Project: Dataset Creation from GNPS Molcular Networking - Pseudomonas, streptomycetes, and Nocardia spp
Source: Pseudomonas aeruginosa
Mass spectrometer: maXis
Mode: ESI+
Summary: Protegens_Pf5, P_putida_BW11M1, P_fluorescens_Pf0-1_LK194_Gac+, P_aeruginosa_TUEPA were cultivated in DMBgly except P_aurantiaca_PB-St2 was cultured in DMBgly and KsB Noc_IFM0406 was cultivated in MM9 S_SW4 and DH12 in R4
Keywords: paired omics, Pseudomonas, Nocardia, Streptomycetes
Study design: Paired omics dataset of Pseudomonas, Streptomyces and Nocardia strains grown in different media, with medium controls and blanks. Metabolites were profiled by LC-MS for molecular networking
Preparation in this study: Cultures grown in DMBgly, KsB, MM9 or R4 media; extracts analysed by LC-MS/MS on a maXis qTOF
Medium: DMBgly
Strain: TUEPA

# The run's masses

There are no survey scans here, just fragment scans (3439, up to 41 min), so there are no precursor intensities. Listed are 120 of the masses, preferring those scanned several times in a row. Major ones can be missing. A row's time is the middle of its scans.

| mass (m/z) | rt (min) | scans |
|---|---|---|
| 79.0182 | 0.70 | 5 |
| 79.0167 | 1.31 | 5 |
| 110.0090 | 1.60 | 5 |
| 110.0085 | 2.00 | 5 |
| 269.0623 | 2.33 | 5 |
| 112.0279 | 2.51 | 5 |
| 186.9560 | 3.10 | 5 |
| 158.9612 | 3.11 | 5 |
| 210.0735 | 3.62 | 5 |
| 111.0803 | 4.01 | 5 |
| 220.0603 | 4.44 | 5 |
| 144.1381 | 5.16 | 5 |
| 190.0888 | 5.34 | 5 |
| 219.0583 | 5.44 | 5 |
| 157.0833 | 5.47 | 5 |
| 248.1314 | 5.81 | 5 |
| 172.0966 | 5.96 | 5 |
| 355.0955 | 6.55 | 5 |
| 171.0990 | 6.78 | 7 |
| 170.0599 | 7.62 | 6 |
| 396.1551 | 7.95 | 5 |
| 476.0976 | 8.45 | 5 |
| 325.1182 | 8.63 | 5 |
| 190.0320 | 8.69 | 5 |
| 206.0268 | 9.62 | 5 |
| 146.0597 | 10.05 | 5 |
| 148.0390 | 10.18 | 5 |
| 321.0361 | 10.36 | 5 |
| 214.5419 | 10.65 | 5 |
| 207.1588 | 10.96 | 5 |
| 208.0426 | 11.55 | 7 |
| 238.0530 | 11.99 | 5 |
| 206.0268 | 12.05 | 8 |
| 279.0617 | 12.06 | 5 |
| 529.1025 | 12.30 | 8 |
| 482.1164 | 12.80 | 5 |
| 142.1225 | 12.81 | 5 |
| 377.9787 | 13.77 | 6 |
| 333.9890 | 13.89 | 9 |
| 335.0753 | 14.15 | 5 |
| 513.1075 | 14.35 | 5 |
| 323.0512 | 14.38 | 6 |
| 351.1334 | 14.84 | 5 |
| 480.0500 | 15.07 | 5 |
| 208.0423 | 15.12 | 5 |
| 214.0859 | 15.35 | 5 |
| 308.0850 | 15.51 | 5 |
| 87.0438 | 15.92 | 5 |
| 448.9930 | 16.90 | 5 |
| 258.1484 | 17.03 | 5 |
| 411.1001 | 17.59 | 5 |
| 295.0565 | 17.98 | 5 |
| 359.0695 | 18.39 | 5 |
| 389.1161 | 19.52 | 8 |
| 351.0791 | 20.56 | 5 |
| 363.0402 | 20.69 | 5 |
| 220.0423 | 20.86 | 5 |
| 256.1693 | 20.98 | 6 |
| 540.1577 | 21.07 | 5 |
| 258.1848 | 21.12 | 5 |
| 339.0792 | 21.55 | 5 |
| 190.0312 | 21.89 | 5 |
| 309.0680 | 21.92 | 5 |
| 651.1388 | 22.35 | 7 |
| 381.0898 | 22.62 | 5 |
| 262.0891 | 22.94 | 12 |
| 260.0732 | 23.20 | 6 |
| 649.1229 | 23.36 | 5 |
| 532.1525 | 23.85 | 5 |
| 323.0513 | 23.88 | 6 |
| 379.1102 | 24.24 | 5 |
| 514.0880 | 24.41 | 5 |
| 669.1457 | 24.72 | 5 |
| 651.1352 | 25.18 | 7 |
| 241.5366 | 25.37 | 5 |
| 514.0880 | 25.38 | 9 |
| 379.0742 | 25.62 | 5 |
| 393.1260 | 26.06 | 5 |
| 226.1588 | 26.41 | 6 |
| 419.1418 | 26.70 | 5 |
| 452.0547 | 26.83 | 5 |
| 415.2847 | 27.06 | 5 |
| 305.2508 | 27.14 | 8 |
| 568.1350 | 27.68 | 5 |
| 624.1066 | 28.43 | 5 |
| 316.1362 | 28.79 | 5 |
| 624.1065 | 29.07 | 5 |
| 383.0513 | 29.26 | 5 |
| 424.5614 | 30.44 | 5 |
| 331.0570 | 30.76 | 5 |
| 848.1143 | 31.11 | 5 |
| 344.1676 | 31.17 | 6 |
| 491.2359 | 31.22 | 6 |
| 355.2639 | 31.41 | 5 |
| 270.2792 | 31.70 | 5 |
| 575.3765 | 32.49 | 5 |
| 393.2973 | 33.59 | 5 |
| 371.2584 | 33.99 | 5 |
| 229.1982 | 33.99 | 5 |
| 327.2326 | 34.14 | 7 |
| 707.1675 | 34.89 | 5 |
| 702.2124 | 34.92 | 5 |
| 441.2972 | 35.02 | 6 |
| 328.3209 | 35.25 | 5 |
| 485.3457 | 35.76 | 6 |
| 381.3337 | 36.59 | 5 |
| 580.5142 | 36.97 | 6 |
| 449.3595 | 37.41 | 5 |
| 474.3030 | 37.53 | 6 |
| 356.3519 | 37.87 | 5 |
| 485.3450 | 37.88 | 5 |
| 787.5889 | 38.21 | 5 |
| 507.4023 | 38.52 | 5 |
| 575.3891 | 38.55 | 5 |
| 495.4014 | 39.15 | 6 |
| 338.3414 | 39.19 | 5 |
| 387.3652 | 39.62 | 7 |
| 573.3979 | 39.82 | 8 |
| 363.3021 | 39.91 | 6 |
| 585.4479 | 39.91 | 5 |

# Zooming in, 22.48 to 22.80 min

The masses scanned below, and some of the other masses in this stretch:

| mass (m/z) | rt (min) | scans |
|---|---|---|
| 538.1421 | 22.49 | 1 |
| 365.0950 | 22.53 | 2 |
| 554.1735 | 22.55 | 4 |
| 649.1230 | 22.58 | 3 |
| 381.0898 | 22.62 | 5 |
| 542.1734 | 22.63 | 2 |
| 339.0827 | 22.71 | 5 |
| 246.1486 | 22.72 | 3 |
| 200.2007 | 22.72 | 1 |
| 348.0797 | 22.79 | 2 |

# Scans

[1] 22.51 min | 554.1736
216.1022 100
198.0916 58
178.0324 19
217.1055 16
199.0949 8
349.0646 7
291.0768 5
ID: Candidate ion formulas, none certain: C31H28N3O5S+ 0.16; C25H29N3NaO10+ 0.09.

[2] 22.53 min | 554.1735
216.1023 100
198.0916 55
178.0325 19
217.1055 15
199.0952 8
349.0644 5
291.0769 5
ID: Candidate ion formulas, none certain: C31H28N3O5S+ 0.17; C25H29N3NaO10+ 0.13.

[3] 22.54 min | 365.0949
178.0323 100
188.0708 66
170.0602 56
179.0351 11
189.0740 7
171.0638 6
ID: Candidate ion formulas, none certain: C14H18N2NaO8+ 0.53. The first would be C14H18N2O8 as [M+Na]+. If C14H18N2NaO8+: assigned product ions: 188.0708 C11H10NO2+, 178.0323 C3H9NNaO6+, 170.0602 C11H8NO+.

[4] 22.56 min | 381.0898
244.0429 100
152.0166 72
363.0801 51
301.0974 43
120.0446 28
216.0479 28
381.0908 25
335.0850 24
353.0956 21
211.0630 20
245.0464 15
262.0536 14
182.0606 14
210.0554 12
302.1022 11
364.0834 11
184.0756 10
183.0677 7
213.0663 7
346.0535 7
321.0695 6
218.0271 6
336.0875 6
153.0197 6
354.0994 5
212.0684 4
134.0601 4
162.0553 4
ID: Ion C20H17N2O4S+, likely [M+H]+ of C20H16N2O4S; structure open. Confidence 0.85.
Annotated peaks: 120.0446: C7H6NO+ | 134.0601: C8H8NO+ | 152.0166: C7H6NOS+ | 162.0553: C9H8NO2+ | 182.0606: C12H8NO+ | 184.0756: C12H10NO+ | 210.0554: C13H8NO2+ | 211.0630: C13H9NO2+• | 213.0663: C12H9N2O2+ | 216.0479: C12H10NOS+ | 218.0271: C11H8NO2S+ | 244.0429: C13H10NO2S+ | 262.0536: C13H12NO3S+ | 301.0974: C19H13N2O2+ loss of CH4O2S | 321.0695: C18H13N2O2S+ loss of C2H4O2 | 335.0850: C19H15N2O2S+ loss of CH2O2 | 346.0535: C20H12NO3S+ loss of H2O + NH3 | 353.0956: C19H17N2O3S+ loss of CO | 363.0801: C20H15N2O3S+ loss of H2O | 381.0908: precursor

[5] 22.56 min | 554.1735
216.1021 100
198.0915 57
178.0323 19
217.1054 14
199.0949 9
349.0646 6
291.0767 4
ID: Candidate ion formulas, none certain: C31H28N3O5S+ 0.17.

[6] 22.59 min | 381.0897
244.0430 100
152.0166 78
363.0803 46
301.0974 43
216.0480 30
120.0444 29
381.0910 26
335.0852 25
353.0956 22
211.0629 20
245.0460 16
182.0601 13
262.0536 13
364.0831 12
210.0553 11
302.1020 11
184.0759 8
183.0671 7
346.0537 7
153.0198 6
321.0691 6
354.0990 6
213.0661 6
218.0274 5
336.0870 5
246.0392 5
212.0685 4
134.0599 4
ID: Ion C20H17N2O4S+, likely [M+H]+ of C20H16N2O4S; structure open. Confidence 0.85.
Annotated peaks: 120.0444: C7H6NO+ | 134.0599: C8H8NO+ | 152.0166: C7H6NOS+ | 182.0601: C12H8NO+ | 184.0759: C12H10NO+ | 210.0553: C13H8NO2+ | 211.0629: C13H9NO2+• | 216.0480: C12H10NOS+ | 218.0274: C11H8NO2S+ | 244.0430: C13H10NO2S+ | 262.0536: C13H12NO3S+ | 301.0974: C19H13N2O2+ loss of CH4O2S | 321.0691: C18H13N2O2S+ loss of C2H4O2 | 335.0852: C19H15N2O2S+ loss of CH2O2 | 346.0537: C20H12NO3S+ loss of H2O + NH3 | 353.0956: C19H17N2O3S+ loss of CO | 363.0803: C20H15N2O3S+ loss of H2O | 381.0910: precursor

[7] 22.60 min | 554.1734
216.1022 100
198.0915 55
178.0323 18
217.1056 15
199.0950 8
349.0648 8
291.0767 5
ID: Candidate ion formulas, none certain: C25H29N3NaO10+ 0.35.

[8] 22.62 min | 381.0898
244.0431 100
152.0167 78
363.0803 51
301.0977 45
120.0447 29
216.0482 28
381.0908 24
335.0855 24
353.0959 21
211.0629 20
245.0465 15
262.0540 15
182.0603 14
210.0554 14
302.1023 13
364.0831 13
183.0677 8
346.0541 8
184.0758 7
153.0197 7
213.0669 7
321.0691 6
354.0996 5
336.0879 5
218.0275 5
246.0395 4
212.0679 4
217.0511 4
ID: Ion C20H17N2O4S+, likely [M+H]+ of C20H16N2O4S; structure open. Confidence 0.85.
Annotated peaks: 120.0447: C7H6NO+ | 152.0167: C7H6NOS+ | 182.0603: C12H8NO+ | 184.0758: C12H10NO+ | 210.0554: C13H8NO2+ | 211.0629: C13H9NO2+• | 216.0482: C12H10NOS+ | 218.0275: C11H8NO2S+ | 244.0431: C13H10NO2S+ | 262.0540: C13H12NO3S+ | 301.0977: C19H13N2O2+ loss of CH4O2S | 321.0691: C18H13N2O2S+ loss of C2H4O2 | 335.0855: C19H15N2O2S+ loss of CH2O2 | 346.0541: C20H12NO3S+ loss of H2O + NH3 | 353.0959: C19H17N2O3S+ loss of CO | 363.0803: C20H15N2O3S+ loss of H2O | 381.0908: precursor

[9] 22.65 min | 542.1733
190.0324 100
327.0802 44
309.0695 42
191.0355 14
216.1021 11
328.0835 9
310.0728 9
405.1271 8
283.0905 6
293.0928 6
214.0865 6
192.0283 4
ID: Candidate ion formulas, none certain: C30H28N3O5S+ 0.17.

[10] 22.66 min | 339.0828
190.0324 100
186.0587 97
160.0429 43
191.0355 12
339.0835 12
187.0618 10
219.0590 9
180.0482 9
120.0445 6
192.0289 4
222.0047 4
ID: [M+H]+ of C15H18N2O3S2. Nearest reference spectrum Pyochelin Methyl Ester, COC(=O)C1CSC(C2CSC(c3ccccc3O)=N2)N1C; the fit is partial, so an isomer is as likely.
Annotated peaks: 120.0445: C7H6NO+ | 160.0429: C6H10NO2S+ | 180.0482: C9H10NOS+ | 186.0587: C8H12NO2S+ | 222.0047: C10H8NOS2+ | 339.0835: precursor

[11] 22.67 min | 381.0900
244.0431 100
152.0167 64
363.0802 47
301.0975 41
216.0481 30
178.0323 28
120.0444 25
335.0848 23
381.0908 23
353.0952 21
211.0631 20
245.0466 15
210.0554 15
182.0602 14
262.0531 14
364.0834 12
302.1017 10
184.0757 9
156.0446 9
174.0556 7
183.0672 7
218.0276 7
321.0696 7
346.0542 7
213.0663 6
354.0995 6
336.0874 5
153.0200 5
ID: Ion C20H17N2O4S+, likely [M+H]+ of C20H16N2O4S; structure open. Confidence 0.85.
Annotated peaks: 120.0444: C7H6NO+ | 152.0167: C7H6NOS+ | 156.0446: C10H6NO+ | 174.0556: C10H8NO2+ | 178.0323: C9H8NOS+ | 182.0602: C12H8NO+ | 184.0757: C12H10NO+ | 210.0554: C13H8NO2+ | 211.0631: C13H9NO2+• | 216.0481: C12H10NOS+ | 218.0276: C11H8NO2S+ | 244.0431: C13H10NO2S+ | 262.0531: C13H12NO3S+ | 301.0975: C19H13N2O2+ loss of CH4O2S | 321.0696: C18H13N2O2S+ loss of C2H4O2 | 335.0848: C19H15N2O2S+ loss of CH2O2 | 346.0542: C20H12NO3S+ loss of H2O + NH3 | 353.0952: C19H17N2O3S+ loss of CO | 363.0802: C20H15N2O3S+ loss of H2O | 381.0908: precursor

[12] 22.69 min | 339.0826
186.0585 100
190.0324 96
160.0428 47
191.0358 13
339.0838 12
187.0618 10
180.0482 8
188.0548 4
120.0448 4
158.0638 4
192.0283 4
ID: C15H18N2O3S2, [M+H]+: Pyochelin Methyl Ester or an isomer (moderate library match). COC(=O)C1CSC(C2CSC(c3ccccc3O)=N2)N1C.
Annotated peaks: 120.0448: C7H6NO+ | 158.0638: C7H12NOS+ | 160.0428: C6H10NO2S+ | 180.0482: C9H10NOS+ | 186.0585: C8H12NO2S+ | 339.0838: precursor

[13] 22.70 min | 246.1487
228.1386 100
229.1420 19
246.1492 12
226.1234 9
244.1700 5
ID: Ion C15H20NO2+, likely [M+H]+ of C15H19NO2; structure open. Confidence 0.86.
Annotated peaks: 228.1386: C15H18NO+ loss of H2O | 246.1492: precursor

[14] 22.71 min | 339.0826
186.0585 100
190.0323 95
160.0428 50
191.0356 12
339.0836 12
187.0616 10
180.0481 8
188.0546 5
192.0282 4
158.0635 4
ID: Formula C15H18N2O3S2, ion [M+H]+. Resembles Pyochelin Methyl Ester (COC(=O)C1CSC(C2CSC(c3ccccc3O)=N2)N1C) but not peak for peak; possibly an isomer.
Annotated peaks: 158.0635: C7H12NOS+ | 160.0428: C6H10NO2S+ | 180.0481: C9H10NOS+ | 186.0585: C8H12NO2S+ | 339.0836: precursor

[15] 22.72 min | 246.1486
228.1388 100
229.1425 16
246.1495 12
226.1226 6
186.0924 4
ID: Ion C15H20NO2+, likely [M+H]+ of C15H19NO2; structure open. Confidence 0.88.
Annotated peaks: 186.0924: C12H12NO+ loss of C3H8O | 228.1388: C15H18NO+ loss of H2O | 246.1495: precursor

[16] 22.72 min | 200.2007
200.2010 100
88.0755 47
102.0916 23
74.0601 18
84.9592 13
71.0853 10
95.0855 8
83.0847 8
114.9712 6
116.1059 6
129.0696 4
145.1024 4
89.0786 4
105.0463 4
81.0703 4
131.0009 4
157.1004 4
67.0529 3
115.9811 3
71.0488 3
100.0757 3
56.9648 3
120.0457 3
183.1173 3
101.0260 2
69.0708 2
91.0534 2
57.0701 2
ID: Ion C12H26NO+, likely [M+H]+ of C12H25NO; structure open. Confidence 0.95.
Structure candidates for C12H25NO [M+H]+, most likely first: Dodecanamide, CCCCCCCCCCCC(N)=O, p=0.49 | other, p=0.51
Annotated peaks: 57.0701: C4H9+ | 69.0708: C5H9+ | 71.0488: C4H7O+ | 71.0853: C5H11+ | 74.0601: C3H8NO+ | 81.0703: C6H9+ | 83.0847: C6H11+ | 88.0755: C4H10NO+ | 95.0855: C7H11+ | 100.0757: C5H10NO+ | 102.0916: C5H12NO+ loss of C7H14 | 200.2010: precursor

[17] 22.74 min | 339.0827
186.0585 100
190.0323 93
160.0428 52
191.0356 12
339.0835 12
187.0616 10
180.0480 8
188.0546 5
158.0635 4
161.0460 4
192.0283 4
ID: Formula C15H18N2O3S2, ion [M+H]+. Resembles Pyochelin Methyl Ester (COC(=O)C1CSC(C2CSC(c3ccccc3O)=N2)N1C) but not peak for peak; possibly an isomer.
Annotated peaks: 158.0635: C7H12NOS+ | 160.0428: C6H10NO2S+ | 180.0480: C9H10NOS+ | 186.0585: C8H12NO2S+ | 339.0835: precursor

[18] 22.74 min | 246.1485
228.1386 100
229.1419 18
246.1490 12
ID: Ion C15H20NO2+, likely [M+H]+ of C15H19NO2; structure open. Confidence 0.87.
Annotated peaks: 228.1386: C15H18NO+ loss of H2O | 246.1490: precursor

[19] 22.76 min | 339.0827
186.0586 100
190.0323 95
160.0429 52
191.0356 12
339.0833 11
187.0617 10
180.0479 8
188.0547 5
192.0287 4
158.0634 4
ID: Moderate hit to Pyochelin Methyl Ester, S1CC(C2SCC(C(=O)OC)N2C)N=C1c1ccccc1O; C15H18N2O3S2 as [M+H]+. The formula is firmer than the structure.
Annotated peaks: 158.0634: C7H12NOS+ | 160.0429: C6H10NO2S+ | 180.0479: C9H10NOS+ | 186.0586: C8H12NO2S+ | 339.0833: precursor

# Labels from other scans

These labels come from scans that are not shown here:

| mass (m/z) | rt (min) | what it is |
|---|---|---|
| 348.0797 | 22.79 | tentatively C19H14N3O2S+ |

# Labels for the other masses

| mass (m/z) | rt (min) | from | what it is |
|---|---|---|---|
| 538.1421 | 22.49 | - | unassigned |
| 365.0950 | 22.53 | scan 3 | unassigned |
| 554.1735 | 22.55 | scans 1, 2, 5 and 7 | unassigned |
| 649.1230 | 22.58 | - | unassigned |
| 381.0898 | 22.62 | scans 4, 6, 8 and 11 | probably C20H16N2O4S [M+H]+ |
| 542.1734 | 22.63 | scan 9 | unassigned |
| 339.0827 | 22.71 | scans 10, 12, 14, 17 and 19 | tentatively Pyochelin Methyl Ester or an isomer, C15H18N2O3S2 [M+H]+ |
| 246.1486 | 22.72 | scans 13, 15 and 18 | probably C15H19NO2 [M+H]+ |
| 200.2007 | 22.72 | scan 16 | probably C12H25NO [M+H]+ |